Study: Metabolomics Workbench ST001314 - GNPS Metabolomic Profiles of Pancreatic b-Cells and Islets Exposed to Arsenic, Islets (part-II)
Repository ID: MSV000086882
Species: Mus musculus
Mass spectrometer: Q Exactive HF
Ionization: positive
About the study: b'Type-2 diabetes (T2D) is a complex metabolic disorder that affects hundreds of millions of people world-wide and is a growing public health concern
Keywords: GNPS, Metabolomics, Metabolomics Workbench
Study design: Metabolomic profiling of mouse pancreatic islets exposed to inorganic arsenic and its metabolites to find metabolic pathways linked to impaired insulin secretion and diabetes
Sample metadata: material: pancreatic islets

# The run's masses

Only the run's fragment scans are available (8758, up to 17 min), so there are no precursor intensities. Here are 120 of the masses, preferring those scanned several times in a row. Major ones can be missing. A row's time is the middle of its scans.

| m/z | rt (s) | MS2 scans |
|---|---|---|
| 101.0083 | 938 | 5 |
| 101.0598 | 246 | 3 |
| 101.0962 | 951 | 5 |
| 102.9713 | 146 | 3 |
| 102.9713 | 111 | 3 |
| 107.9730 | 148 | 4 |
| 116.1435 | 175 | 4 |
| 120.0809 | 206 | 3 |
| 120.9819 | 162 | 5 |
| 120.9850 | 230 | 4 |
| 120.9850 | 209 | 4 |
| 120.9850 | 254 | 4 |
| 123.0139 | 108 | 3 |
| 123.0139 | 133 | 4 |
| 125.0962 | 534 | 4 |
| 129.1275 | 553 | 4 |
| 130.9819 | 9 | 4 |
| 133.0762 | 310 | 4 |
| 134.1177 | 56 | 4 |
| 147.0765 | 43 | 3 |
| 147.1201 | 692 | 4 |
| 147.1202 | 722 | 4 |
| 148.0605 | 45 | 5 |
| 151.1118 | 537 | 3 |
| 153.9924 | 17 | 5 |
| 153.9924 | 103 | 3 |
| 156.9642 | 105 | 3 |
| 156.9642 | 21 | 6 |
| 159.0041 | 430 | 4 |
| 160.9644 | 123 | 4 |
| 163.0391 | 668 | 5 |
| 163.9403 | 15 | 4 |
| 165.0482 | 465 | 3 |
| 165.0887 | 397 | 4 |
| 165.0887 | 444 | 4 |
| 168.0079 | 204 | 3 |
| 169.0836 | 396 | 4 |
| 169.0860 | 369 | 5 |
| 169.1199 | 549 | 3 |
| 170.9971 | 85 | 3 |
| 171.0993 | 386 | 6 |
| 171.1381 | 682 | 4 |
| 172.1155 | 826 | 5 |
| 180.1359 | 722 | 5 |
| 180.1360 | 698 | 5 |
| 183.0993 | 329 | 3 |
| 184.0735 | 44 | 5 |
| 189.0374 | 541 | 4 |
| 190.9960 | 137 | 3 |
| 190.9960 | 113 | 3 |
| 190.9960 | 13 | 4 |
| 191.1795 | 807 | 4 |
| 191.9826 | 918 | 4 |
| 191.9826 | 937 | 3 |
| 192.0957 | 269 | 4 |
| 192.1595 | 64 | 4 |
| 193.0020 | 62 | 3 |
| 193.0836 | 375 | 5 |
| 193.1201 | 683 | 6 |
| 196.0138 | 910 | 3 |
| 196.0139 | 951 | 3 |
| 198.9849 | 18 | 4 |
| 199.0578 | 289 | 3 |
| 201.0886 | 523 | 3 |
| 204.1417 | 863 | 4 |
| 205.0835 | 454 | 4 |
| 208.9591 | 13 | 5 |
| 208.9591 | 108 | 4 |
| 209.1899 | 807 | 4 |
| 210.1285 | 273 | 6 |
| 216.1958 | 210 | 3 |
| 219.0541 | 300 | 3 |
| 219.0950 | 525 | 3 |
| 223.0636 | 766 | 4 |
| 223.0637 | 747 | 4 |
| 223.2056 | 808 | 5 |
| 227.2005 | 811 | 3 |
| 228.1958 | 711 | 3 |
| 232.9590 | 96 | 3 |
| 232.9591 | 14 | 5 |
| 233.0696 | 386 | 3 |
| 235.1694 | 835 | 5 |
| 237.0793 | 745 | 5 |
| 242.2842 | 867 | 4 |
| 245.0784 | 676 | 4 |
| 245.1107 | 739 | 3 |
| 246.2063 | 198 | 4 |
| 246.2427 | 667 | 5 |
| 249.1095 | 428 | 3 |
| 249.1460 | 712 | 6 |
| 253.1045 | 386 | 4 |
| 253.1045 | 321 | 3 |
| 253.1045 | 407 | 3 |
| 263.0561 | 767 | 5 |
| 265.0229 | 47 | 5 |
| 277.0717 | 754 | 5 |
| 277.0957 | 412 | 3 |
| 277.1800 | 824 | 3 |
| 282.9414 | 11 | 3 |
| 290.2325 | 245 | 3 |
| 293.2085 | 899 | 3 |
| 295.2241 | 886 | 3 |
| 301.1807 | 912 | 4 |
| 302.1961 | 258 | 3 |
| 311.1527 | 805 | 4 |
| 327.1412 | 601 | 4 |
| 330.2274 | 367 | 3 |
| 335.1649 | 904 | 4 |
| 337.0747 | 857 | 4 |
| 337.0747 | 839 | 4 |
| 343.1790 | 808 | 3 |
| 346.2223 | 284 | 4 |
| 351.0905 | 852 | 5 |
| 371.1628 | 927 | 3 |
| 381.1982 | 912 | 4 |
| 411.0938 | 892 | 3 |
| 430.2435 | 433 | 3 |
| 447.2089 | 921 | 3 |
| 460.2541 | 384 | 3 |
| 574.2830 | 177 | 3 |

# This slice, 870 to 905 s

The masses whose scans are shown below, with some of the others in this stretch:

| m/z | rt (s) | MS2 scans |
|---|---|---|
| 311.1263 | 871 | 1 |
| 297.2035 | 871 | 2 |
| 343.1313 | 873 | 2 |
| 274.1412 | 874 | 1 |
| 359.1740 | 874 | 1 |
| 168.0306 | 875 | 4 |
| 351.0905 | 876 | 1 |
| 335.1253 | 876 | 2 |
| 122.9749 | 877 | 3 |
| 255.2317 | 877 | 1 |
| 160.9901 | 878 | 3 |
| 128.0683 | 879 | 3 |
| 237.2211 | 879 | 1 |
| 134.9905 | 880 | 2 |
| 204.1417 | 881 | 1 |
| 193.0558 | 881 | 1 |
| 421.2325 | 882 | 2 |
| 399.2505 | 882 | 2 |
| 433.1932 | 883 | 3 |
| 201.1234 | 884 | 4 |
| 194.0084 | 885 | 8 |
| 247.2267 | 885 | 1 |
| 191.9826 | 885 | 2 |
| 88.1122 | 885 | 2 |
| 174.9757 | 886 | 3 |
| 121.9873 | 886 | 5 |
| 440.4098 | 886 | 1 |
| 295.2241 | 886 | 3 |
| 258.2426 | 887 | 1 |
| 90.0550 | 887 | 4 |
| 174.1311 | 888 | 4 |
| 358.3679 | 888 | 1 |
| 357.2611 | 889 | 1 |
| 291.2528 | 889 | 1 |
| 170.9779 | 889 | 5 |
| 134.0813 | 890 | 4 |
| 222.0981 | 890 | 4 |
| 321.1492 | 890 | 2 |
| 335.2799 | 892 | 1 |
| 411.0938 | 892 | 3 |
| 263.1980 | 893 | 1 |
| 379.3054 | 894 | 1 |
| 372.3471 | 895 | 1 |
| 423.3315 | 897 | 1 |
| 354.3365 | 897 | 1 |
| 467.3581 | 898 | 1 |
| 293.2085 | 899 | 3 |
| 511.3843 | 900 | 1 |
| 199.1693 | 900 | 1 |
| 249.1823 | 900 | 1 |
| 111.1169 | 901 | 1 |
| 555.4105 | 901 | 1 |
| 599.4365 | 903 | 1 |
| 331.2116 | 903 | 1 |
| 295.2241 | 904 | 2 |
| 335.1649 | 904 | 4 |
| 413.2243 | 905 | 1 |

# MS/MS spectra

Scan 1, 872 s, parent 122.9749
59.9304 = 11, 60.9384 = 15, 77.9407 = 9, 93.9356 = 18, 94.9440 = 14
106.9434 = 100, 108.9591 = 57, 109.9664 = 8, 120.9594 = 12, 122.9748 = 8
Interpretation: Reads as inorganic or metal-containing ion.

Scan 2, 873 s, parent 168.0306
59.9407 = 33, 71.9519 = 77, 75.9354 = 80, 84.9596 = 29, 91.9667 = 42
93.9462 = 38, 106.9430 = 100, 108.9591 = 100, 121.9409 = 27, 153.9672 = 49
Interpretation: Reads as inorganic or metal-containing ion.

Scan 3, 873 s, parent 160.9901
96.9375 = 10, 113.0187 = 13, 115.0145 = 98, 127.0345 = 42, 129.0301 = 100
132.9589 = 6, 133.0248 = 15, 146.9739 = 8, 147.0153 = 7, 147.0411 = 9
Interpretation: Likely magnesium adduct ion: MgC7H5OS+.

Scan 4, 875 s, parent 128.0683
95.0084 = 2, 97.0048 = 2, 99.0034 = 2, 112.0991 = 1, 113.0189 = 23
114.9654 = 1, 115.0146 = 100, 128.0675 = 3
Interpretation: The ion is C4H11NNaO2+. Another ion of the same compound would help confirm this. Much of the strong signal is not assigned to this ion.

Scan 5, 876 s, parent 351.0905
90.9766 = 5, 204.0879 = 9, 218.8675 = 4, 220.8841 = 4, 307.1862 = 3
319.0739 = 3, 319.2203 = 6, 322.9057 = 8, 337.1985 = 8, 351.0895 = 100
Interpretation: No annotation.

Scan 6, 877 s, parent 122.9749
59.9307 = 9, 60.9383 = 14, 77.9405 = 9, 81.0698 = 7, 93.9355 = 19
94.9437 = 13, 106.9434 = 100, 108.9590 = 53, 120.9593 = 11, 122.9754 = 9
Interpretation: Reads as inorganic or metal-containing ion.

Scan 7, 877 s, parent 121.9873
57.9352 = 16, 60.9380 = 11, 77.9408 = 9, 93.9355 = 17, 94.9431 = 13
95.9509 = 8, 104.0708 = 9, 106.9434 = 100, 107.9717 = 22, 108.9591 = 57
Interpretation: Reads as inorganic or metal-containing ion.

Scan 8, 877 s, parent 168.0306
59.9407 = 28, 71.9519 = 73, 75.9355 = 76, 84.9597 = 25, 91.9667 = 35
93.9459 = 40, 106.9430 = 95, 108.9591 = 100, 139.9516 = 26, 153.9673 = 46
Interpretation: Reads as inorganic or metal-containing ion.

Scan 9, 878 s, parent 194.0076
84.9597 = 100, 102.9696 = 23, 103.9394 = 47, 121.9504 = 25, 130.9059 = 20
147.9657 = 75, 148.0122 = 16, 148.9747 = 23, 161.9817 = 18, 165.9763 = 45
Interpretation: Reads as inorganic or metal-containing ion.

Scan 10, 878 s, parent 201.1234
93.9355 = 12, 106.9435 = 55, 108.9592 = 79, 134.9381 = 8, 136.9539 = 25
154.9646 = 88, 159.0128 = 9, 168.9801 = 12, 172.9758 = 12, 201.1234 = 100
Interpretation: Reads as inorganic or metal-containing ion.

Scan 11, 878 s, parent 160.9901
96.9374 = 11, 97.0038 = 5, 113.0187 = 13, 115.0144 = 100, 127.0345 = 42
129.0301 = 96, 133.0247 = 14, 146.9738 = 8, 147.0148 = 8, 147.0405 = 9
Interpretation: Likely magnesium adduct ion: MgC7H5OS+.

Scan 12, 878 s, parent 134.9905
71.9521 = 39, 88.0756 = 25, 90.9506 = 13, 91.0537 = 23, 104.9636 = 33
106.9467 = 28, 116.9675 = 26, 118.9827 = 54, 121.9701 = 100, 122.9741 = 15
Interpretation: Reads as inorganic or metal-containing ion.

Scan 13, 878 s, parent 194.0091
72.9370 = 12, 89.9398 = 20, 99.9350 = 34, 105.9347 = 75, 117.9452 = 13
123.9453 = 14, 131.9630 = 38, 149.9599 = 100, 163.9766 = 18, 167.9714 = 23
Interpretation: Reads as inorganic or metal-containing ion.

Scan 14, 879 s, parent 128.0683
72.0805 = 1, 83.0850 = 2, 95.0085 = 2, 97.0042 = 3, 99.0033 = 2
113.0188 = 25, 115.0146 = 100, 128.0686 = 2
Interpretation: The ion is C4H11NNaO2+. Another ion of the same compound would help confirm this. Much of the strong signal is not assigned to this ion.

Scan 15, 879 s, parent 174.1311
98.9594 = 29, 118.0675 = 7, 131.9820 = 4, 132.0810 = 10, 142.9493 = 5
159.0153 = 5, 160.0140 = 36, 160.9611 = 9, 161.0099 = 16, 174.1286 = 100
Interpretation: Losses from the precursor: C4H8 to 118.0675.

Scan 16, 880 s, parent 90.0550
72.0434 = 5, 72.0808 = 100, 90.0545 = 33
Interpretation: The ion is C3H8NO2+. A better scan would help confirm this.

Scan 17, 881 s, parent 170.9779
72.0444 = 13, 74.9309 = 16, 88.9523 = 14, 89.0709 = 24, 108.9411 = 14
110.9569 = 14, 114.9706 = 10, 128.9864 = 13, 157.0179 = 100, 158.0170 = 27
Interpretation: Losses from the precursor: C2H4O2 to 110.9569.

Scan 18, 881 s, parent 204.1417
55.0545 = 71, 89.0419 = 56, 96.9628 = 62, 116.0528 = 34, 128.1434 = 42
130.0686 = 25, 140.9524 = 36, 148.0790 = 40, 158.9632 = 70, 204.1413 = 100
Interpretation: Best ion formula, uncertain: C10H22NOS+.
Chance of each structure for C10H21NOS [M+H]+:
  O-methyl N,N-dibutylcarbamothioate, CCCCN(CCCC)C(=S)OC, p=0.38
  Pebulate, CCCCN(CC)C(=O)SCCC, p=0.06
  something else, p=0.56
Peaks:
  55.0545 C4H7+
  89.0419 C4H9S+
  116.0528 C5H10NS+ (C5H12O lost)
  128.1434 C8H18N+ (C2H4OS lost)
  130.0686 C6H12NS+ (C4H10O lost)
  148.0790 C6H14NOS+ (C4H8 lost)
  204.1413 C10H22NOS+ precursor

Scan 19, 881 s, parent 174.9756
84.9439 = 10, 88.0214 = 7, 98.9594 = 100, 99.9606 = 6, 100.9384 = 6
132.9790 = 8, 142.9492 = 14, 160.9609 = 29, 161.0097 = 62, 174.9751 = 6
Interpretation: Reads as inorganic or metal-containing ion.

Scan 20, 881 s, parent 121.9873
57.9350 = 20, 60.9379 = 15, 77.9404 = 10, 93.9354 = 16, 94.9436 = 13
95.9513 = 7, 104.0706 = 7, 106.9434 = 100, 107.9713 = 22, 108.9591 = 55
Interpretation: Reads as inorganic or metal-containing ion.

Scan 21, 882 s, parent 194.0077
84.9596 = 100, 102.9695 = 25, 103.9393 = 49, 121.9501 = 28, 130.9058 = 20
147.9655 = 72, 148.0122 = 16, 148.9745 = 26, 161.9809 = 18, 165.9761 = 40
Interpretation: Reads as inorganic or metal-containing ion.

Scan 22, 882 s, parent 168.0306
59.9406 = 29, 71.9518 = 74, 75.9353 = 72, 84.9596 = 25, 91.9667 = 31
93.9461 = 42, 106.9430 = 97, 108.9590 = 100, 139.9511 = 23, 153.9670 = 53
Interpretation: Reads as inorganic or metal-containing ion.

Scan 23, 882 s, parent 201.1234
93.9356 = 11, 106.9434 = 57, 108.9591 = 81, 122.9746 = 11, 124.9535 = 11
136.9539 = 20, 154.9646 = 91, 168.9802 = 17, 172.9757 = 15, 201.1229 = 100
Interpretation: Reads as inorganic or metal-containing ion.

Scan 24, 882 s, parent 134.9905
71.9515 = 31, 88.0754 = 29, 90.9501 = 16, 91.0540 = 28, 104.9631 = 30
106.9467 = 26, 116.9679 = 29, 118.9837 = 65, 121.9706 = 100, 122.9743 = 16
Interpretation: Reads as inorganic or metal-containing ion.

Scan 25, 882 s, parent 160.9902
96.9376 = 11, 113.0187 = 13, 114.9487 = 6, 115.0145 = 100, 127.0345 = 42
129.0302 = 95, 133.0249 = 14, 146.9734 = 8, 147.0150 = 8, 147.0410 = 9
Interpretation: Likely magnesium adduct ion: MgC7H5OS+.

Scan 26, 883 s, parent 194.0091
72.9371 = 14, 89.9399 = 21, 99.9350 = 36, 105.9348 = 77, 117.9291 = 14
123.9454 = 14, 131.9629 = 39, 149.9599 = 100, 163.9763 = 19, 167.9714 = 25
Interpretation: Reads as inorganic or metal-containing ion.

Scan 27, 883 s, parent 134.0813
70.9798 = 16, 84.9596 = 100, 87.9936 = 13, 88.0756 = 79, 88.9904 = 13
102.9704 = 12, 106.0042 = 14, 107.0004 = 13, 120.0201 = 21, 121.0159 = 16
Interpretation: Ion C5H12NO3+, likely [M+H]+ of C5H11NO3; structure open. Much of the strong signal is not assigned to this ion.

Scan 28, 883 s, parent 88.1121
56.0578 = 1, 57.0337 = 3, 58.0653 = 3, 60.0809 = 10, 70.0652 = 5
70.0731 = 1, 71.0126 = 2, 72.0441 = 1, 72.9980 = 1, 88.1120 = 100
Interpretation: Ion C5H14N+, likely [M+H]+ of C5H13N; structure open.
Chance of each structure for C5H13N [M+H]+:
  N-ethylpropan-1-amine, CCCNCC, p=0.19
  N,N-Diethylmethylamine, CCN(C)CC, p=0.10
  N-ethylpropan-2-amine, CCNC(C)C, p=0.04
  Isoamylamine, CC(C)CCN, p=0.04
  Pentylamine, CCCCCN, p=0.04
  something else, p=0.59
Peaks:
  58.0653 C3H8N+ (C2H6 lost)
  60.0809 C3H10N+ (C2H4 lost)
  88.1120 C5H14N+ precursor

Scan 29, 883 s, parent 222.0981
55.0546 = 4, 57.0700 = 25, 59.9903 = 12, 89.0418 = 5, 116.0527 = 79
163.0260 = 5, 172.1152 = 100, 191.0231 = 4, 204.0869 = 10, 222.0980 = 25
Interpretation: Tentatively hydroxy N,N-dibutylcarbamodithioate, CCCCN(CCCC)C(=S)SO (C9H19NOS2, [M+H]+). Likely class: Organonitrogen compounds.
Chance of each structure for C9H19NOS2 [M+H]+:
  hydroxy N,N-dibutylcarbamodithioate, CCCCN(CCCC)C(=S)SO, p=0.60
  something else, p=0.40
Peaks:
  57.0700 C4H9+
  59.9903 CH2NS+
  89.0418 C4H9S+
  116.0527 C5H10NS+
  172.1152 C9H18NS+ (H2OS lost)
  204.0869 C9H18NS2+ (H2O lost)
  222.0980 C9H20NOS2+ precursor

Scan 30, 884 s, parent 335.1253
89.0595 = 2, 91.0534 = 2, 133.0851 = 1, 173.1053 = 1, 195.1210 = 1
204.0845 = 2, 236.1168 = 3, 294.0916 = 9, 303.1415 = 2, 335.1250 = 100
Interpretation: Unknown.

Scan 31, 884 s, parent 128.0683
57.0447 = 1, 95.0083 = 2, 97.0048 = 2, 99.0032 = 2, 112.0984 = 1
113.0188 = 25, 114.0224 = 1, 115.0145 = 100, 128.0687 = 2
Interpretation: The ion is C4H11NNaO2+. Another ion of the same compound would help confirm this. Much of the strong signal is not assigned to this ion.

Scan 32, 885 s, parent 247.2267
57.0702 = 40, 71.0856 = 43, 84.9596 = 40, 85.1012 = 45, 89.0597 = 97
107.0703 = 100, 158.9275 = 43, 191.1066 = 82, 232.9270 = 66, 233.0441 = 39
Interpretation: Ion C14H31O3+, likely [M+H]+ of C14H30O3; structure open. Much of the strong signal is not assigned to this ion.

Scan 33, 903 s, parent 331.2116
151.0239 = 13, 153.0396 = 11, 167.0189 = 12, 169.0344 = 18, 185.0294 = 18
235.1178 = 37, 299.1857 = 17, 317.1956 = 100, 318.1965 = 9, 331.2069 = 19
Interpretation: Losses from the precursor: CH4O to 299.1857. Formula candidates: C17H31O6+ 0.75. Top candidate: [M+H]+ of C17H30O6. Assuming C17H31O6+: fragments: 317.1956 C16H29O6+, 299.1857 C16H27O5+, 235.1178 C10H19O6+, 153.0396 C4H9O6+, 151.0239 C4H7O6+.

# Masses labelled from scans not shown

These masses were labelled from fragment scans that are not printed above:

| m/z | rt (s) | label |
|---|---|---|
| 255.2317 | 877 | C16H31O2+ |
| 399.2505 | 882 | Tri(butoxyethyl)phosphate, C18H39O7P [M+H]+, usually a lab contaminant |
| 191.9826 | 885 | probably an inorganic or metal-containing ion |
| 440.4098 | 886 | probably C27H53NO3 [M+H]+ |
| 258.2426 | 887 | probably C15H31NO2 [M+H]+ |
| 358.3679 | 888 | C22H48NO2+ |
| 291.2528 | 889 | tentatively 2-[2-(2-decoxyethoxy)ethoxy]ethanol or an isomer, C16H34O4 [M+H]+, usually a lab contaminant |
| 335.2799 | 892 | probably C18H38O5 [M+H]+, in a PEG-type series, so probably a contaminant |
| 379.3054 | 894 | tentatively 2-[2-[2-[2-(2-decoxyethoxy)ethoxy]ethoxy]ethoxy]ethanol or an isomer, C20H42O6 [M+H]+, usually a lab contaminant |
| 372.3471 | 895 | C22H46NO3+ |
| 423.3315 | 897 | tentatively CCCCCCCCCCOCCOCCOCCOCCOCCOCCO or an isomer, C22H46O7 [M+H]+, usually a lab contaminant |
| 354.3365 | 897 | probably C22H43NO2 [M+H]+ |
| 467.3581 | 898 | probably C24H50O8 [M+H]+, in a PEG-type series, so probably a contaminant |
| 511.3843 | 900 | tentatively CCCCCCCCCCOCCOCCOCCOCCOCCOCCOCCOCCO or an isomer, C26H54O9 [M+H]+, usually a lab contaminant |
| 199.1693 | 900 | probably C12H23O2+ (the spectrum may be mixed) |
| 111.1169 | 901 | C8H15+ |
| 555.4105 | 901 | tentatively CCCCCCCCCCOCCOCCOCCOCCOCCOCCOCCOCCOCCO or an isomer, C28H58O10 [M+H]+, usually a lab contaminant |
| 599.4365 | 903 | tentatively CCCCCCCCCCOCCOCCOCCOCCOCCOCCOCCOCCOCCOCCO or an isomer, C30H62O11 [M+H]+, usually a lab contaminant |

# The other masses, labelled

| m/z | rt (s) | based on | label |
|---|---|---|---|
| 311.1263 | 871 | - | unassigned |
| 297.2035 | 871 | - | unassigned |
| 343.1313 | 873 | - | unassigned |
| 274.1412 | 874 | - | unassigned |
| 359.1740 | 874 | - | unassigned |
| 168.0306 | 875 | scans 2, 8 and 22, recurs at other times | probably an inorganic or metal-containing ion (perhaps background, or a peak's tail) |
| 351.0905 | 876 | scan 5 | unassigned |
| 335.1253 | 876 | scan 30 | unassigned |
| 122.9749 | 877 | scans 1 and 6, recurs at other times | probably an inorganic or metal-containing ion (perhaps background, or a peak's tail) |
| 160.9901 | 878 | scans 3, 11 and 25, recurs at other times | probably a magnesium adduct ion (perhaps background, or a peak's tail) |
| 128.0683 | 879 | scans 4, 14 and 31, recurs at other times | probably C4H11NNaO2+ (the spectrum may be mixed) (perhaps background, or a peak's tail) |
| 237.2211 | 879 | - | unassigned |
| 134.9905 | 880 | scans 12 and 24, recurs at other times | probably an inorganic or metal-containing ion (perhaps background, or a peak's tail) |
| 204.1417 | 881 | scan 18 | tentatively C10H22NOS+ |
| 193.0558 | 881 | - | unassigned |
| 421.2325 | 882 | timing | probably [M+Na]+ of the molecule that gives 399.2505 (Tri(butoxyethyl)phosphate), usually a lab contaminant |
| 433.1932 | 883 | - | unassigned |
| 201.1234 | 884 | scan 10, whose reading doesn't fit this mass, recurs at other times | unassigned (perhaps background, or a peak's tail) |
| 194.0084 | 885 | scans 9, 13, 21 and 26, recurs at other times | probably an inorganic or metal-containing ion (perhaps background, or a peak's tail) |
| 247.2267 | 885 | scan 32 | probably C14H30O3 [M+H]+ (the spectrum may be mixed) |
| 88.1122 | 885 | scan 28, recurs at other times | probably C5H13N [M+H]+ (perhaps background, or a peak's tail) |
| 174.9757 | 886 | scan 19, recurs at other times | probably an inorganic or metal-containing ion (perhaps background, or a peak's tail) |
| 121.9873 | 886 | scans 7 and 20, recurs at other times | probably an inorganic or metal-containing ion (perhaps background, or a peak's tail) |
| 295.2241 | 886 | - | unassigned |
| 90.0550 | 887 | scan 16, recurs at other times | probably C3H8NO2+ (perhaps background, or a peak's tail) |
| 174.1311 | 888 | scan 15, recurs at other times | unassigned (perhaps background, or a peak's tail) |
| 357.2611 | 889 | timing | probably [M+Na]+ of the molecule that gives 335.2799 (C18H38O5), in a PEG-type series, so probably a contaminant |
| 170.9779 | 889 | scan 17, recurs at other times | unassigned (perhaps background, or a peak's tail) |
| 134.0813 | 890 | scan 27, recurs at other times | probably C5H11NO3 [M+H]+ (the spectrum may be mixed) (perhaps background, or a peak's tail) |
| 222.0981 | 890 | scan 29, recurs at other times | tentatively hydroxy N,N-dibutylcarbamodithioate, C9H19NOS2 [M+H]+, usually a lab contaminant (perhaps background, or a peak's tail) |
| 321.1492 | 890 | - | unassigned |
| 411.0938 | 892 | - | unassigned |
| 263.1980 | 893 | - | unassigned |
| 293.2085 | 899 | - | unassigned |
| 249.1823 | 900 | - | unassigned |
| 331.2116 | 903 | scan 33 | unassigned |
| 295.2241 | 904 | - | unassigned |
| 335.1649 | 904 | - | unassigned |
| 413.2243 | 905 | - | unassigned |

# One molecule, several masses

- At 882 s, 2 masses probably come from one molecule, Tri(butoxyethyl)phosphate (C18H39O7P), usually a lab contaminant: 399.2505 [M+H]+ and 421.2325 [M+Na]+.
- At 892 s, 2 masses probably come from one molecule, C18H38O5, in a PEG-type series, so probably a contaminant: 335.2799 [M+H]+ and 357.2611 [M+Na]+.